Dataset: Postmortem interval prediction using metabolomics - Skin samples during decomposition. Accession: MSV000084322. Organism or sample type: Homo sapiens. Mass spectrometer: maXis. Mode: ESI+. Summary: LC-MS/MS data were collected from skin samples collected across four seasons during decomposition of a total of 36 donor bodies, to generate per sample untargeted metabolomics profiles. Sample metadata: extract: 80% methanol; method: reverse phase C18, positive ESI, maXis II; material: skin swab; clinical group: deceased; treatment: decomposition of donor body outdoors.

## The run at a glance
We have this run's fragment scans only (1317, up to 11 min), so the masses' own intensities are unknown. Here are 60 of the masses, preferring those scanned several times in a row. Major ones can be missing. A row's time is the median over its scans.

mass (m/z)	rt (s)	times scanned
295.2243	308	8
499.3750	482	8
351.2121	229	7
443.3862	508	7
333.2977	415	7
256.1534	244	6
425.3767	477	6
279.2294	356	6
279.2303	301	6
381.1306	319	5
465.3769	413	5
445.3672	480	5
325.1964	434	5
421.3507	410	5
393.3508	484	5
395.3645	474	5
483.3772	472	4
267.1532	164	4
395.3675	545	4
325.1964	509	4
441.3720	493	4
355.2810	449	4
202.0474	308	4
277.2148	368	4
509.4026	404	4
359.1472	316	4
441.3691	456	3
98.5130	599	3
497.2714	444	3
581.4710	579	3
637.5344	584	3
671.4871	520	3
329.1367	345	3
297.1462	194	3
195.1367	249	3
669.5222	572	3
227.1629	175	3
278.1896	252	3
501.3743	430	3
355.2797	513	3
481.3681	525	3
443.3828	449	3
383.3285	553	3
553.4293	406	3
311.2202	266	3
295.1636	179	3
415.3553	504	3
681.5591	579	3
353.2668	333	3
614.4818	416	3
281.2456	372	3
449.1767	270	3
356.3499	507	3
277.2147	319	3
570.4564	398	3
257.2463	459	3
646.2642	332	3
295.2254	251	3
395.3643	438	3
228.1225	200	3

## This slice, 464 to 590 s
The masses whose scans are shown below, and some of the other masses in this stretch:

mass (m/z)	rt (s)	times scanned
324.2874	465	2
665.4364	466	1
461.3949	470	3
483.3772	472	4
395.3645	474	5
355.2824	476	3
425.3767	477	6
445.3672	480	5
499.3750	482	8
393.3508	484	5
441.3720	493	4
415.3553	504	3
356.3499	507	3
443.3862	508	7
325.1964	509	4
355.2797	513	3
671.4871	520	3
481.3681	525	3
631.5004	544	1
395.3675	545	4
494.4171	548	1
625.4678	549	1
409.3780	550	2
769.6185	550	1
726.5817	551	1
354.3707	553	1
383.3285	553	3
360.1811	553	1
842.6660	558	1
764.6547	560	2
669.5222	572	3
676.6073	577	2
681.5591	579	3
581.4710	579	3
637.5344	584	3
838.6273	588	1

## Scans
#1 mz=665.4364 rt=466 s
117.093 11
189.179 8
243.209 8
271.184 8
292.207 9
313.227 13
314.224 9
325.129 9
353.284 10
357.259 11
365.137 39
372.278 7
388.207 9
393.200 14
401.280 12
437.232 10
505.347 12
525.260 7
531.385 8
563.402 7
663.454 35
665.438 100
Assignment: Small ions: 117.093 C6H13O2+.

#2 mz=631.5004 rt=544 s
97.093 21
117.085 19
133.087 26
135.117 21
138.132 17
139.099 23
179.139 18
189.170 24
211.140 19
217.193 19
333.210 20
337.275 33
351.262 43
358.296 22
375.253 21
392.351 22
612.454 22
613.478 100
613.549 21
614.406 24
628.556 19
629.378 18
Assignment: Ion formula probably C35H68NO8+. The selected precursor is its M+1 isotope peak.

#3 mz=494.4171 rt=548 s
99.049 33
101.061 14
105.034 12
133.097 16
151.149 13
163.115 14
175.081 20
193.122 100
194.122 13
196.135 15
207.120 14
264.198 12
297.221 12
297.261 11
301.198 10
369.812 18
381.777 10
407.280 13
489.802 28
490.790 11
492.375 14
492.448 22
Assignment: Small ions: 151.149 C11H19+, 101.061 C5H9O2+.

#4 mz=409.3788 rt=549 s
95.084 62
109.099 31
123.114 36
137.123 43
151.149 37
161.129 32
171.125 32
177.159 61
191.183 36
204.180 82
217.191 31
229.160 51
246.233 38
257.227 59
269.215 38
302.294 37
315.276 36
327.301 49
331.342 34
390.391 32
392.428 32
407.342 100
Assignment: Small ions: 151.149 C11H19+.

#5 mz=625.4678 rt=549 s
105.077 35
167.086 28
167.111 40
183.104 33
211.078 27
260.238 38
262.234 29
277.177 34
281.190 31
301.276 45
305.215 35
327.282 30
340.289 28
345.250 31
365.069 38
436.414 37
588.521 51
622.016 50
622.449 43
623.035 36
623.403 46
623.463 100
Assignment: Ion formula probably C34H66NaO8+. This ion alone may not settle the call.

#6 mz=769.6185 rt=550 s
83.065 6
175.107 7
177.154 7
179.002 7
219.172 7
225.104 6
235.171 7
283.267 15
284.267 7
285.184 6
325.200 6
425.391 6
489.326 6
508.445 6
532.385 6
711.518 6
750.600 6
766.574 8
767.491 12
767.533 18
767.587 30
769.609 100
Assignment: Ion formula probably C43H86NaO9+. This ion alone may not settle the call.

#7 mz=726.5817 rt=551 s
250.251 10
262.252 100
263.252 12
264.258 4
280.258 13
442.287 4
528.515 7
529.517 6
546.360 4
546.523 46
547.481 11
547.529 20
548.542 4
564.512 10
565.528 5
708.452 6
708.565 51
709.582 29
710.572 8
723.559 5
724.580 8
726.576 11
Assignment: C42H80NO8+; most likely C42H79NO8 as [M+H]+. No structure assigned. Class: Sphingolipids.
Peak assignments:
  250.251 = C17H32N+
  262.252 = C18H32N+
  528.515 = C36H66NO+ loss of C6H14O7
  529.517 = C33H69O4+ loss of C9H11NO4
  546.523 = C36H68NO2+ loss of C6H12O6
  548.542 = C36H70NO2+ loss of C6H10O6
  564.512 = C39H66NO+

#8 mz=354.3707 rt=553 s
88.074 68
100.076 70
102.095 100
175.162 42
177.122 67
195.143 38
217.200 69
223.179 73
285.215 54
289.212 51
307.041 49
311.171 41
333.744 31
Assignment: Ion formula probably C23H48NO+. A better scan would help confirm this.

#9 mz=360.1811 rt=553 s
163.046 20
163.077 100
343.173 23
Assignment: Tentatively Di(propylene glycol) dibenzoate, CC(COCC(C)OC(=O)c1ccccc1)OC(=O)c1ccccc1 or a related isomer (C20H22O5, [M+NH4]+). A better scan would help confirm this.
Peak assignments:
  163.077 = C10H11O2+ loss of C10H15NO3
Chance of each structure for C20H22O5 [M+NH4]+:
  0.26 Di(propylene glycol) dibenzoate, CC(COCC(C)OC(=O)c1ccccc1)OC(=O)c1ccccc1
  0.09 2-(2-benzoyloxypropoxy)propyl benzoate, CC(COC(=O)c1ccccc1)OCC(C)OC(=O)c1ccccc1
  0.08 2-(1-benzoyloxypropan-2-yloxy)propyl benzoate, CC(COC(=O)c1ccccc1)OC(C)COC(=O)c1ccccc1
  0.06 3-(3-benzoyloxypropoxy)propyl benzoate, O=C(OCCCOCCCOC(=O)c1ccccc1)c1ccccc1
  0.51 something else

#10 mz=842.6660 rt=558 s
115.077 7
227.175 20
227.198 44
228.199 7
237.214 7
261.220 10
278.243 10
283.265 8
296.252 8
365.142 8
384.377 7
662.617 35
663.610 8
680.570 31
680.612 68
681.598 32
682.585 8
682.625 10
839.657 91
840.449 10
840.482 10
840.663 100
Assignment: Ion formula probably C48H92NO10+.

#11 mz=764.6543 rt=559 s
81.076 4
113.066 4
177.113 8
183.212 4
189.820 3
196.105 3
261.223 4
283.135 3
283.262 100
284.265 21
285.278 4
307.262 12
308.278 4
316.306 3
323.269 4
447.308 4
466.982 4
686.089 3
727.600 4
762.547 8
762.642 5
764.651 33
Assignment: Ion formula probably C43H90NO9+. A better scan would help confirm this.
Peak assignments:
  183.212 = C13H27+
  283.262 = C18H35O2+
  307.262 = C20H35O2+
Chance of each structure for C43H86O9 [M+NH4]+:
  0.34 CCCCCCCCCCCCCCCC(=O)OCCOCCOCCOCCOCCOCCOCCOCCCCCCCCCCCCC
  0.66 something else

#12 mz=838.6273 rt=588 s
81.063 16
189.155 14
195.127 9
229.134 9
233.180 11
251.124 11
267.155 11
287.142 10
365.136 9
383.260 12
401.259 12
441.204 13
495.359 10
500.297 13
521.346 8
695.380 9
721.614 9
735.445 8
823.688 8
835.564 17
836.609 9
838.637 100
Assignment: Ion formula probably C46H89NNaO10+. This ion alone may not settle the call.
Peak assignments:
  251.124 = C12H20NaO4+
  267.155 = C13H24NaO4+
  521.346 = C28H50NaO7+
  721.614 = C41H85O9+ loss of C5H4NNaO
  838.637 = C46H89NNaO10+ precursor

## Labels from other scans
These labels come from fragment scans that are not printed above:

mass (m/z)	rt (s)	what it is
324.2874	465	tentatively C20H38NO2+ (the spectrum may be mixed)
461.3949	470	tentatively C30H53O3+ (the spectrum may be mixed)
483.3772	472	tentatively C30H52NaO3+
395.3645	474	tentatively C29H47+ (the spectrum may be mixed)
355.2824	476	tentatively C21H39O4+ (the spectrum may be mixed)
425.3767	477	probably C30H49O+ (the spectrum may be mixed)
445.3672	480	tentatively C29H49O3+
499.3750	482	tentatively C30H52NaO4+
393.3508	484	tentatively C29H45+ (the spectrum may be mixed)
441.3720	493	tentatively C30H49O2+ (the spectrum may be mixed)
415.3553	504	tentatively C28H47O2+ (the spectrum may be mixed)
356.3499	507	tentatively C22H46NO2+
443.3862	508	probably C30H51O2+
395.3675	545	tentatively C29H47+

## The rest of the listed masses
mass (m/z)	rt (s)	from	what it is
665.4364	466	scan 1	no label
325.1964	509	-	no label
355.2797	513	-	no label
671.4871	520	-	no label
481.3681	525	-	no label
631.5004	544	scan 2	perhaps an isotope peak of C35H68NO8+
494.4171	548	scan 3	no label
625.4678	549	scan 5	tentatively C34H66NaO8+
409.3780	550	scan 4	no label
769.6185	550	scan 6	tentatively C43H86NaO9+
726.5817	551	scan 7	probably C42H79NO8 [M+H]+
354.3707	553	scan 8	tentatively C23H48NO+
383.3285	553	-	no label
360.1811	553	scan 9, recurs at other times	tentatively Di(propylene glycol) dibenzoate or an isomer, C20H22O5 [M+NH4]+, usually a lab contaminant (perhaps background, or a peak's tail)
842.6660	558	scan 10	tentatively C48H92NO10+
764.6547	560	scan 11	tentatively C43H90NO9+
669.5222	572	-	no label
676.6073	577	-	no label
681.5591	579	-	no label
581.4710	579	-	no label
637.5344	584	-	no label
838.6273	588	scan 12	tentatively C46H89NNaO10+